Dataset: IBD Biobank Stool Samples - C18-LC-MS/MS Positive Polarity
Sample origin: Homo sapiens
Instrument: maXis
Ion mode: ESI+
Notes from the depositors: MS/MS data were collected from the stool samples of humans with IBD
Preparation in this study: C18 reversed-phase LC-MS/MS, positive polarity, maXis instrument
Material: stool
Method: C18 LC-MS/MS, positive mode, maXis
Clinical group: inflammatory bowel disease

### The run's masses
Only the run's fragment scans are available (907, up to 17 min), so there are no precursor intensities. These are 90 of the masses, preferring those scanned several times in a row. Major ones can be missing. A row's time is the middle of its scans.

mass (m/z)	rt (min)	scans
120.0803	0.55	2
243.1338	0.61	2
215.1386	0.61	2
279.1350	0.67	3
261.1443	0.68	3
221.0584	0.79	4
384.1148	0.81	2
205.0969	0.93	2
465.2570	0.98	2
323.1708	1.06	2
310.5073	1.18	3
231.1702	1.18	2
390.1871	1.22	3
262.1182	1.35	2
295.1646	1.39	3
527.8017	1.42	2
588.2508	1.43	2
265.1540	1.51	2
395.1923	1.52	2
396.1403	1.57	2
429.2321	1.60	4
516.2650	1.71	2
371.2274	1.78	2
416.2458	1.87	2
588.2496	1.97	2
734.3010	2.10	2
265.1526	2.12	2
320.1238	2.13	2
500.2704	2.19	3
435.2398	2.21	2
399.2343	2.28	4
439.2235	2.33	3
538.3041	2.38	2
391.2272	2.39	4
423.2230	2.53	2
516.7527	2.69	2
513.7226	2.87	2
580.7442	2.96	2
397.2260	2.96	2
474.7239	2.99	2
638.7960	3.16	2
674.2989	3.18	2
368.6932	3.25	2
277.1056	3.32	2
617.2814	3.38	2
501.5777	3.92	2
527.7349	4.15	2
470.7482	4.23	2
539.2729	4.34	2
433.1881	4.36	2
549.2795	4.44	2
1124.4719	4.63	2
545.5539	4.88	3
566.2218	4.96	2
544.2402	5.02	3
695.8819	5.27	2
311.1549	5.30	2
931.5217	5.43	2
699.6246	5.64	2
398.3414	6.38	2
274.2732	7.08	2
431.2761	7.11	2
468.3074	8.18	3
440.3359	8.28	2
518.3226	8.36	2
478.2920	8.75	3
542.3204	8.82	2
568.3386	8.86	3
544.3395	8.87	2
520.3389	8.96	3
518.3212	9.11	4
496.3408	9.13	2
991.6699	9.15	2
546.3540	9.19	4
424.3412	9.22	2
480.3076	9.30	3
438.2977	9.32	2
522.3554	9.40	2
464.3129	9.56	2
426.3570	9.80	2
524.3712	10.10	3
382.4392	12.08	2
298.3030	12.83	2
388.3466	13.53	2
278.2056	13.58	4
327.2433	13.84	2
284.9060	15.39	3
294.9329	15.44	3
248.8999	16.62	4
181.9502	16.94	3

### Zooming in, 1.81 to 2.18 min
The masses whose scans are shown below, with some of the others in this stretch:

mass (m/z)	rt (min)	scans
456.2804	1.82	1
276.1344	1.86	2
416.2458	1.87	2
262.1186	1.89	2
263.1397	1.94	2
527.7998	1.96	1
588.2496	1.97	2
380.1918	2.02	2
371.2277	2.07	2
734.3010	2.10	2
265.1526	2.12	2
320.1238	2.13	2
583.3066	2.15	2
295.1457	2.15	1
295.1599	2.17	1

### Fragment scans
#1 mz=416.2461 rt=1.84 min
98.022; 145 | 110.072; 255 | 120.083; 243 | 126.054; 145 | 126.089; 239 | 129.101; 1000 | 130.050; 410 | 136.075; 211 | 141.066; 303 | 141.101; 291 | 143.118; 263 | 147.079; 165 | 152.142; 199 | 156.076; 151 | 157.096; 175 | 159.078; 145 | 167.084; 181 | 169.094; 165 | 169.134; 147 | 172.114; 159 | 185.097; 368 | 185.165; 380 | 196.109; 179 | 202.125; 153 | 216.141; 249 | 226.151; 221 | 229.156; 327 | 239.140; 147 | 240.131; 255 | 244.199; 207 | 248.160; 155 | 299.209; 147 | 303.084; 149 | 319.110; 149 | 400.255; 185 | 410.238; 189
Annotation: Small ions: 169.134 C9H17N2O+, 130.050 C5H8NO3+.

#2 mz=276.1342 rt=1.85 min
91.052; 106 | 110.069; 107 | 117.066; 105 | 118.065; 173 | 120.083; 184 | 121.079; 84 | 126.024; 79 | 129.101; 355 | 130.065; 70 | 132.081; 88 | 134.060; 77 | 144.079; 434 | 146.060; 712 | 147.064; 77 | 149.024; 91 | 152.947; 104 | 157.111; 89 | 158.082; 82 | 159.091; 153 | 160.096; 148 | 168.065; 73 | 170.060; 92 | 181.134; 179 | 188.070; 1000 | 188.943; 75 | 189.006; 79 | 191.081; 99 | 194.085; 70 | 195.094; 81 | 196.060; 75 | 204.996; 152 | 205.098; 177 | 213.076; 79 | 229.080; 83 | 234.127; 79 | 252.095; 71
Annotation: Best ion formula, uncertain: C14H18N3O3+. Confidence 0.58.
Annotated peaks: m/z 205.098 C11H13N2O2+; m/z 191.081 C10H11N2O2+; m/z 188.070 C11H10NO2+; m/z 170.060 C11H8NO+; m/z 168.065 C8H10NO3+; m/z 160.096 C7H14NO3+; m/z 159.091 C10H11N2+; m/z 158.082 C7H12NO3+; m/z 149.024 C8H5O3+; m/z 146.060 C9H8NO+; m/z 144.079 C10H10N+; m/z 134.060 C8H8NO+; m/z 132.081 C9H10N+; m/z 130.065 C9H8N+; m/z 118.065 C8H8N+; m/z 117.066 C4H9N2O2+

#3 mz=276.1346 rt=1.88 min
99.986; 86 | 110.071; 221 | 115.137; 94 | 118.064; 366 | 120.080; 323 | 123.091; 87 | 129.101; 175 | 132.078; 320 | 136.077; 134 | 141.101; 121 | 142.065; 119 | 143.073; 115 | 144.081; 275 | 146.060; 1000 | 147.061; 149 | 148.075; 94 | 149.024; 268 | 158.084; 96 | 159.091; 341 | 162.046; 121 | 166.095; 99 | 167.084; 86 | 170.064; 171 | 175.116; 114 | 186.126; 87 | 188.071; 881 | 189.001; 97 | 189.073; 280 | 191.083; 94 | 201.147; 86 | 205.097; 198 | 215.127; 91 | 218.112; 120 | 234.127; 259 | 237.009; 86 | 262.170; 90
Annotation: Best ion formula, uncertain: C14H18N3O3+. Confidence 0.58.
Annotated peaks: m/z 205.097 C11H13N2O2+; m/z 188.071 C11H10NO2+; m/z 186.126 C13H16N+; m/z 167.084 C13H11+; m/z 159.091 C10H11N2+; m/z 149.024 C8H5O3+; m/z 148.075 C9H10NO+; m/z 146.060 C9H8NO+; m/z 144.081 C10H10N+; m/z 143.073 C10H9N+•; m/z 142.065 C10H8N+; m/z 141.101 C7H13N2O+; m/z 123.091 C7H11N2+; m/z 118.064 C8H8N+; m/z 110.071 C5H8N3+
Ranked candidates for C14H17N3O3 [M+H]+: Alanyl-tryptophan, CC(N)C(=O)NC(Cc1c[nH]c2ccccc12)C(=O)O: 0.39; tryptophylalanine, CC(NC(=O)C(N)Cc1c[nH]c2ccccc12)C(=O)O: 0.03; none of these: 0.58

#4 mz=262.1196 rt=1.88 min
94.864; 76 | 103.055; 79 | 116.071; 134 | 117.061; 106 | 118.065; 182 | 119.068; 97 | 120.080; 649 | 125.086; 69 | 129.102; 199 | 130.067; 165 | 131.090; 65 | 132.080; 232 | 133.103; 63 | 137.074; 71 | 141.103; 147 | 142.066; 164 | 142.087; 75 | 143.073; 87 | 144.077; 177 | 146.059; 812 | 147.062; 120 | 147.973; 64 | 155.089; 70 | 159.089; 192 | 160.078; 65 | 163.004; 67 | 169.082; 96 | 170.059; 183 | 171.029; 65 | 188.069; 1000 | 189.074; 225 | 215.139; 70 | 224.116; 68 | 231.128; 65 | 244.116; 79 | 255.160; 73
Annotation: [M+H]+ of C13H15N3O3; a weak lead is Glycyl-tryptophan, NCC(=O)NC(Cc1c[nH]c2ccccc12)C(=O)O or something close to it. Confidence 0.68. Class: Carboxylic acids and derivatives.
Annotated peaks: m/z 188.069 C11H10NO2+; m/z 170.059 C11H8NO+; m/z 146.059 C9H8NO+; m/z 142.087 C7H12NO2+; m/z 142.066 C10H8N+; m/z 141.103 C7H13N2O+; m/z 132.080 C9H10N+; m/z 118.065 C8H8N+; m/z 116.071 C5H10NO2+; m/z 103.055 C8H7+

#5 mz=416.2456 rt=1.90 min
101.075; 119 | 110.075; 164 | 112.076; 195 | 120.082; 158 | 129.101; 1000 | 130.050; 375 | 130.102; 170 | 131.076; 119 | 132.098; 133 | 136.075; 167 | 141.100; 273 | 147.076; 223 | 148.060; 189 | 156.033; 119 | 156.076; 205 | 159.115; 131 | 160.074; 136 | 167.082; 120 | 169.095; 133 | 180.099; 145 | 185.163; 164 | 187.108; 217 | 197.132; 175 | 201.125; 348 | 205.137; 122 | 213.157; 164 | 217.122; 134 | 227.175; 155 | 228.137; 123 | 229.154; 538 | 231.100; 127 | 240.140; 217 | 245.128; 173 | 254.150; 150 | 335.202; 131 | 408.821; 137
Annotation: Small ions: 130.050 C5H8NO3+, 112.076 C6H10NO+.

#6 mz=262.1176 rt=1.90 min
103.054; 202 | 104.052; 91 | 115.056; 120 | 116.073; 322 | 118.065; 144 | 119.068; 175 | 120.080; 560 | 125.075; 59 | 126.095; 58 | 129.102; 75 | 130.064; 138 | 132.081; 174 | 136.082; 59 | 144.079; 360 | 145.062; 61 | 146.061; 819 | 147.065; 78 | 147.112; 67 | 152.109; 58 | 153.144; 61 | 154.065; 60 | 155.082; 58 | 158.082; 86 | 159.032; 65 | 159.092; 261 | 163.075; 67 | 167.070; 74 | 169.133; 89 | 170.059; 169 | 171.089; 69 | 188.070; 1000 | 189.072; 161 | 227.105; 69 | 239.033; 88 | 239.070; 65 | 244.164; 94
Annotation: [M+H]+ of C13H15N3O3; a weak lead is Glycyl-tryptophan, NCC(=O)NC(Cc1c[nH]c2ccccc12)C(=O)O or something close to it. Confidence 0.67.
Annotated peaks: m/z 188.070 C11H10NO2+; m/z 170.059 C11H8NO+; m/z 167.070 C9H11O3+; m/z 163.075 C10H11O2+; m/z 159.092 C10H11N2+; m/z 158.082 C7H12NO3+; m/z 154.065 C11H8N+; m/z 146.061 C9H8NO+; m/z 132.081 C9H10N+; m/z 130.064 C9H8N+; m/z 118.065 C8H8N+; m/z 103.054 C8H7+

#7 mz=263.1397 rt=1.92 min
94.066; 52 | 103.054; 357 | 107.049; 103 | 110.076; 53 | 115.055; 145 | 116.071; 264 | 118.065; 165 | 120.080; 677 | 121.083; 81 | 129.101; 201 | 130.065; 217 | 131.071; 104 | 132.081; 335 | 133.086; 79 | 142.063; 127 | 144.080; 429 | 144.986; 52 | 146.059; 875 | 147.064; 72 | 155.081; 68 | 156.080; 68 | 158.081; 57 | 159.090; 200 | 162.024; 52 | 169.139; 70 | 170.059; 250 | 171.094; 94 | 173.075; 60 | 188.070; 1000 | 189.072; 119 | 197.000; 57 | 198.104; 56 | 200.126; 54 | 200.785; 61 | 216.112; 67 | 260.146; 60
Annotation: Best ion formula, uncertain: C11H23N2O3S+. The call may need more than this one scan. Confidence 0.81.
Annotated peaks: m/z 200.126 C10H18NO3+; m/z 171.094 C8H15N2S+; m/z 159.090 C10H11N2+; m/z 158.081 C7H12NO3+; m/z 155.081 C7H11N2O2+; m/z 144.080 C10H10N+; m/z 132.081 C9H10N+; m/z 130.065 C9H8N+; m/z 118.065 C8H8N+; m/z 116.071 C5H10NO2+; m/z 115.055 C9H7+; m/z 107.049 C7H7O+; m/z 103.054 C8H7+

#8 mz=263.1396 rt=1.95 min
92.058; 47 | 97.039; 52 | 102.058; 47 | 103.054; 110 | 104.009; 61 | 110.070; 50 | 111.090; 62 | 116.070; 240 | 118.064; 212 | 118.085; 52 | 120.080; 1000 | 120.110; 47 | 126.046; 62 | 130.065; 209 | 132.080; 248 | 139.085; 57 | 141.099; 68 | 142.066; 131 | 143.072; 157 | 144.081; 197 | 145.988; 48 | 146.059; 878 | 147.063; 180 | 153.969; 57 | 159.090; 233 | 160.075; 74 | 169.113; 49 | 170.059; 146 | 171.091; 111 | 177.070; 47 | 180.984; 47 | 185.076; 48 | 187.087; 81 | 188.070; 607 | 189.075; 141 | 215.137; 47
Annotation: [M+H]+ of C14H18N2O3; a weak lead is Prolylyphenylalanine, O=C(O)C(Cc1ccccc1)NC(=O)C1CCCN1 or something close to it. The call may need more than this one scan. Confidence 0.60.
Annotated peaks: m/z 188.070 C11H10NO2+; m/z 187.087 C11H11N2O+; m/z 171.091 C11H11N2+; m/z 170.059 C11H8NO+; m/z 160.075 C10H10NO+; m/z 146.059 C9H8NO+; m/z 144.081 C10H10N+; m/z 143.072 C10H9N+•; m/z 132.080 C9H10N+; m/z 130.065 C9H8N+; m/z 118.085 C5H12NO2+; m/z 118.064 C8H8N+; m/z 116.070 C5H10NO2+; m/z 103.054 C8H7+; m/z 97.039 C4H5N2O+
Ranked candidates for C14H18N2O3 [M+H]+: Prolylyphenylalanine, O=C(O)C(Cc1ccccc1)NC(=O)C1CCCN1: 0.48; none of these: 0.52

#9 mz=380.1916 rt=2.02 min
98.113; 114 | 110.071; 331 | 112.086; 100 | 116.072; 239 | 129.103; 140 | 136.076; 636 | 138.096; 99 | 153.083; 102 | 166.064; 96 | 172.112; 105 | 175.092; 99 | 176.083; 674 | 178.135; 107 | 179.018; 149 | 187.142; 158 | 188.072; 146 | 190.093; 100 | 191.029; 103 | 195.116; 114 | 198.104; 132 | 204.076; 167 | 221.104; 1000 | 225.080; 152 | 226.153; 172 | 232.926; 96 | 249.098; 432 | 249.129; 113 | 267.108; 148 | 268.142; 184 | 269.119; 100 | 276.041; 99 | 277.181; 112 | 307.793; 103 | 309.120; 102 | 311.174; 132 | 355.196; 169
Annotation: C17H26N5O5+; most likely C17H25N5O5 as [M+H]+. No structure assigned. Confidence 0.79.
Annotated peaks: m/z 309.120 C13H17N4O5+; m/z 268.142 C16H18N3O+; m/z 267.108 C11H15N4O4+; m/z 249.098 C11H13N4O3+; m/z 226.153 C11H20N3O2+; m/z 221.104 C10H13N4O2+; m/z 204.076 C10H10N3O2+; m/z 198.104 C14H14O+•; m/z 190.093 C5H12N5O3+; m/z 178.135 C12H18O+•; m/z 176.083 C11H12O2+•; m/z 172.112 C12H14N+; m/z 166.064 C12H8N+; m/z 136.076 C8H10NO+; m/z 112.086 C5H10N3+; m/z 110.071 C5H8N3+
Ranked candidates for C17H25N5O5 [M+H]+: COC(=O)C(NC(=O)C(Cc1cnc[nH]1)NC(=O)C1CCC(=O)N1)C(C)C (in silico): 0.10; CC(C)CC(NC(=O)C(Cc1cnc[nH]1)NC(=O)C1CCC(=O)N1)C(=O)O (in silico): 0.06; CCC(C)C(NC(=O)C(Cc1cnc[nH]1)NC(=O)C1CCC(=O)N1)C(=O)O (in silico): 0.04; none of these: 0.80

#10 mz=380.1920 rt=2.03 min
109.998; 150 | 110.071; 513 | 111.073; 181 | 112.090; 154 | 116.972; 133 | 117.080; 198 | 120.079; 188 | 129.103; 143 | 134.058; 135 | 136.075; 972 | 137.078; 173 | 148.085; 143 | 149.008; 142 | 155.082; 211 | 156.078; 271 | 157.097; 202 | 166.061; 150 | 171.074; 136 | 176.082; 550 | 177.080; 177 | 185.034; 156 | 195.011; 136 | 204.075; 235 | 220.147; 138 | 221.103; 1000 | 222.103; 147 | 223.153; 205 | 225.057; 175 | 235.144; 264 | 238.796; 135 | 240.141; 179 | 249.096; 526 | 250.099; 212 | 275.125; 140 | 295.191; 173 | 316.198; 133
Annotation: Best ion formula, uncertain: C17H26N5O5+. Confidence 0.53.
Annotated peaks: m/z 249.096 C11H13N4O3+; m/z 235.144 C13H19N2O2+; m/z 221.103 C10H13N4O2+; m/z 220.147 C14H20O2+•; m/z 204.075 C10H10N3O2+; m/z 176.082 C9H10N3O+; m/z 171.074 C5H9N5O2+•; m/z 166.061 C7H8N3O2+; m/z 157.097 C7H13N2O2+; m/z 155.082 C7H11N2O2+; m/z 136.075 C8H10NO+; m/z 134.058 C6H6N4+•; m/z 110.071 C5H8N3+; m/z 109.998 C3N3O2+
Ranked candidates for C17H25N5O5 [M+H]+: CC(C)CC(NC(=O)C(Cc1cnc[nH]1)NC(=O)C1CCC(=O)N1)C(=O)O (in silico): 0.05; COC(=O)C(NC(=O)C(Cc1cnc[nH]1)NC(=O)C1CCC(=O)N1)C(C)C (in silico): 0.04; CCC(C)C(NC(=O)C(Cc1cnc[nH]1)NC(=O)C1CCC(=O)N1)C(=O)O (in silico): 0.03; none of these: 0.88

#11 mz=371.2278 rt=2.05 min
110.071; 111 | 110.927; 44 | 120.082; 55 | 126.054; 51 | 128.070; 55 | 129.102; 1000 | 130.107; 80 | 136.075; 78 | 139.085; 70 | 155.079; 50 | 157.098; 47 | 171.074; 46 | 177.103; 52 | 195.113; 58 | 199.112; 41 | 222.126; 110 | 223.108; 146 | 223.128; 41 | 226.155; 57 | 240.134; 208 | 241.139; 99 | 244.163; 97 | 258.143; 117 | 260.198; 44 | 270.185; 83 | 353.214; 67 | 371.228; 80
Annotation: Best ion formula, uncertain: C17H31N4O5+. Confidence 0.63.
Annotated peaks: m/z 371.228 C17H31N4O5+ precursor; m/z 258.143 C11H20N3O4+; m/z 240.134 C11H18N3O3+; m/z 226.155 C11H20N3O2+; m/z 223.108 C11H15N2O3+; m/z 222.126 C16H16N+; m/z 199.112 C14H15O+; m/z 195.113 C10H15N2O2+; m/z 157.098 C7H13N2O2+; m/z 139.085 C7H11N2O+; m/z 136.075 C8H10NO+; m/z 128.070 C6H10NO2+; m/z 126.054 C6H8NO2+; m/z 110.071 C5H8N3+

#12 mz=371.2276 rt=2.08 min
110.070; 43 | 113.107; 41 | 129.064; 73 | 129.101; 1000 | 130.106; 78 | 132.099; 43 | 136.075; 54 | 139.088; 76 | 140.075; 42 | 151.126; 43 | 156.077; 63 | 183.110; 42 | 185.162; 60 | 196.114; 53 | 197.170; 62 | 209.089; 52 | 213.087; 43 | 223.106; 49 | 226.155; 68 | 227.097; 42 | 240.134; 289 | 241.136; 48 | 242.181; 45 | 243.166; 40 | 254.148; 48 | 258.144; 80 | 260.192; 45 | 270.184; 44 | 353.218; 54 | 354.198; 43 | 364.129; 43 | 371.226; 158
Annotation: Best ion formula, uncertain: C17H31N4O5+. Confidence 0.80.
Annotated peaks: m/z 371.226 C17H31N4O5+ precursor; m/z 353.218 C17H29N4O4+; m/z 258.144 C11H20N3O4+; m/z 254.148 C12H20N3O3+; m/z 240.134 C11H18N3O3+; m/z 226.155 C11H20N3O2+; m/z 223.106 C11H15N2O3+; m/z 213.087 C9H13N2O4+; m/z 209.089 C5H13N4O5+; m/z 156.077 C6H10N3O2+; m/z 136.075 C8H10NO+; m/z 129.064 C5H9N2O2+; m/z 113.107 C6H13N2+; m/z 110.070 C5H8N3+

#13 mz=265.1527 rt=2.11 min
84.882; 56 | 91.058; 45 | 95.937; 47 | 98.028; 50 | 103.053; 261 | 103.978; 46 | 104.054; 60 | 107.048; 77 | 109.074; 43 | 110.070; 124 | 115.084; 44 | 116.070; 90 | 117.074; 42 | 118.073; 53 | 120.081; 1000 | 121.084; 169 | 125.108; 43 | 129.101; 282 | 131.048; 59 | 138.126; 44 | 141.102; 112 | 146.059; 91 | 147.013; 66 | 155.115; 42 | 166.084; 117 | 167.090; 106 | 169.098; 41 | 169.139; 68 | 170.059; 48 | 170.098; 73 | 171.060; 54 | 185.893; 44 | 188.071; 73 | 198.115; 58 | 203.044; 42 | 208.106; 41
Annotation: C14H21N2O3+; most likely C14H20N2O3 as [M+H]+. No structure assigned. Confidence 0.77.
Annotated peaks: m/z 188.071 C11H10NO2+; m/z 170.059 C11H8NO+; m/z 169.098 C8H13N2O2+; m/z 146.059 C9H8NO+; m/z 141.102 C7H13N2O+; m/z 138.126 C9H16N+; m/z 131.048 C9H7O+; m/z 125.108 C7H13N2+; m/z 116.070 C5H10NO2+; m/z 107.048 C7H7O+; m/z 103.053 C8H7+

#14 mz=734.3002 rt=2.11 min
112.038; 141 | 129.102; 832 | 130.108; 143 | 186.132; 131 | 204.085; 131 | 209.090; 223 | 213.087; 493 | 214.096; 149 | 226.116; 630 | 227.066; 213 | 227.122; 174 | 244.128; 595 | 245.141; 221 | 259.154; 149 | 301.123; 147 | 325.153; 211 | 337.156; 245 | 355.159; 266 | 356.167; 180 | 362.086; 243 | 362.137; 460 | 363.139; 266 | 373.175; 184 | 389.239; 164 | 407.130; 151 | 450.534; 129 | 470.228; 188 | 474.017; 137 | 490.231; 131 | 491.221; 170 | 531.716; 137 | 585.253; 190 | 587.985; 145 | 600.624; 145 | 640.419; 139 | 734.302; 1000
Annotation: Best ion formula, uncertain: C29H48N7O13S+. Confidence 0.53.
Annotated peaks: m/z 734.302 C29H48N7O13S+ precursor; m/z 474.017 C16H14N2O13S+•; m/z 204.085 C8H14NO5+; m/z 186.132 C10H20NS+

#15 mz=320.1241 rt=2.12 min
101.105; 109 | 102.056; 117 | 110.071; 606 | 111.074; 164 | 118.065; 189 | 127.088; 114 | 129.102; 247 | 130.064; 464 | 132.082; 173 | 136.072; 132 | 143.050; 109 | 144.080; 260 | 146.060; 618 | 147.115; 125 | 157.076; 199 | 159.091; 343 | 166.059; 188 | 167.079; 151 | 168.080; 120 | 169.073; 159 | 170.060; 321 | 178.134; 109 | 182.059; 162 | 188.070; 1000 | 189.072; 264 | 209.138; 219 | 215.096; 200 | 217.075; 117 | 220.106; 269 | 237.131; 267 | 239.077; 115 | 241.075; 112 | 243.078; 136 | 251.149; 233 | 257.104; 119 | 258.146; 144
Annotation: C15H18N3O5+; most likely C15H17N3O5 as [M+H]+. No structure assigned. Confidence 0.79. Class: Carboxylic acids and derivatives.
Annotated peaks: m/z 239.077 C11H13NO5+•; m/z 220.106 C11H14N3O2+; m/z 188.070 C11H10NO2+; m/z 182.059 C12H8NO+; m/z 170.060 C11H8NO+; m/z 169.073 C8H11NO3+•; m/z 168.080 C12H10N+; m/z 159.091 C10H11N2+; m/z 157.076 C10H9N2+; m/z 146.060 C9H8NO+; m/z 144.080 C10H10N+; m/z 143.050 C10H7O+; m/z 130.064 C9H8N+; m/z 118.065 C8H8N+; m/z 110.071 C5H8N3+; m/z 102.056 C4H8NO2+

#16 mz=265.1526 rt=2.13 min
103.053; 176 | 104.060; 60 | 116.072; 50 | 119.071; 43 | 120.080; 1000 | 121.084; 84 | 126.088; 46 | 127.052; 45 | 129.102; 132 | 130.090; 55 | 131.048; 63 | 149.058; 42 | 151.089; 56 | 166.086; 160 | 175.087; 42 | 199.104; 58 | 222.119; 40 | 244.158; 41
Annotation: C14H21N2O3+; most likely C14H20N2O3 as [M+H]+. No structure assigned. A better scan would help confirm this. Confidence 0.80.
Annotated peaks: m/z 175.087 C10H11N2O+; m/z 166.086 C9H12NO2+; m/z 131.048 C9H7O+; m/z 119.071 C5H11O3+; m/z 103.053 C8H7+
Ranked candidates for C14H20N2O3 [M+H]+: 2-(butylcarbamoylamino)-3-phenylpropanoic acid, CCCCNC(=O)NC(Cc1ccccc1)C(=O)O: 0.10; Phenamide, CC(C)(N)CC(=O)NC(Cc1ccccc1)C(=O)O: 0.03; none of these: 0.87

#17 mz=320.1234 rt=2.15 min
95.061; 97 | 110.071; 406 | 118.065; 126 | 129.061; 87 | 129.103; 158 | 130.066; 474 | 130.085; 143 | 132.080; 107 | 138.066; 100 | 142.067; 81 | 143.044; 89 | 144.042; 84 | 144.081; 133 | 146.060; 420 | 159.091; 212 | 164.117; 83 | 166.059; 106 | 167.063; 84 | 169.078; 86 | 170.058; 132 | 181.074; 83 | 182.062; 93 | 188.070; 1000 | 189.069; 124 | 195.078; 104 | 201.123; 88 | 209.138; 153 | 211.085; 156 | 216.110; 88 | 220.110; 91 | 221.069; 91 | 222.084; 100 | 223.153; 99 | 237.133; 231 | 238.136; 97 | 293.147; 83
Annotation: C15H18N3O5+; most likely C15H17N3O5 as [M+H]+. No structure assigned. Confidence 0.80.
Annotated peaks: m/z 221.069 C14H9N2O+; m/z 211.085 C13H11N2O+; m/z 195.078 C12H9N3+•; m/z 188.070 C11H10NO2+; m/z 170.058 C8H10O4+•; m/z 166.059 C7H8N3O2+; m/z 164.117 C9H14N3+; m/z 159.091 C10H11N2+; m/z 146.060 C9H8NO+; m/z 144.081 C10H10N+; m/z 143.044 C5H7N2O3+; m/z 138.066 C6H8N3O+; m/z 132.080 C9H10N+; m/z 130.085 C6H12NO2+; m/z 130.066 C9H8N+; m/z 118.065 C8H8N+; m/z 110.071 C5H8N3+; m/z 95.061 C5H7N2+
Ranked candidates for C15H17N3O5 [M+H]+: aspartyltryptophan, NC(CC(=O)O)C(=O)NC(Cc1c[nH]c2ccccc12)C(=O)O: 0.19; O=C(CCC(=O)NC(Cc1c[nH]c2ccccc12)C(=O)O)NO: 0.14; Tryptophyl-Aspartate, NC(Cc1c[nH]c2ccccc12)C(=O)NC(CC(=O)O)C(=O)O: 0.10; COC(=O)NCC(=O)NC(Cc1c[nH]c2ccccc12)C(=O)O: 0.06; NC(CC(=O)NC(Cc1c[nH]c2ccccc12)C(=O)O)C(=O)O: 0.06; none of these: 0.45

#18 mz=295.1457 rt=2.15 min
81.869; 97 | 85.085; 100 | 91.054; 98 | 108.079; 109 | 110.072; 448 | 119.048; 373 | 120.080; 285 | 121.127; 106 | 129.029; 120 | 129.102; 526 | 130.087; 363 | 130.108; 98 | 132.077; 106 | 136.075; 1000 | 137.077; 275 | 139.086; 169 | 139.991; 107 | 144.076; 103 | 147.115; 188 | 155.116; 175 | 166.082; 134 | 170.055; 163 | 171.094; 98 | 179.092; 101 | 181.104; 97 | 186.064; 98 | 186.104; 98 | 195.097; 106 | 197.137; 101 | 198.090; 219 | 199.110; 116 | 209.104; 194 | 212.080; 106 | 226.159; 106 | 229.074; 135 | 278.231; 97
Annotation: Small ions: 130.087 C6H12NO2+, 91.054 C7H7+.

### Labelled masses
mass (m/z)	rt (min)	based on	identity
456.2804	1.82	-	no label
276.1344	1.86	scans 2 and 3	tentatively C14H18N3O3+
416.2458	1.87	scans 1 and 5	no label
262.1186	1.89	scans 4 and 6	tentatively Glycyl-tryptophan or an isomer, C13H15N3O3 [M+H]+
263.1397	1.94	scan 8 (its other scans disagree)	tentatively Prolylyphenylalanine or an isomer, C14H18N2O3 [M+H]+
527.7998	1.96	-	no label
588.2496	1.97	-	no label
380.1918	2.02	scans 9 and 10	probably C17H25N5O5 [M+H]+
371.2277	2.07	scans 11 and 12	tentatively C17H31N4O5+
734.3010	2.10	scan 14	tentatively C29H48N7O13S+
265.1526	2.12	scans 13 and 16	probably C14H20N2O3 [M+H]+
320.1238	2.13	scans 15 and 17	probably C15H17N3O5 [M+H]+
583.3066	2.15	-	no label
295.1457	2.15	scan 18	no label
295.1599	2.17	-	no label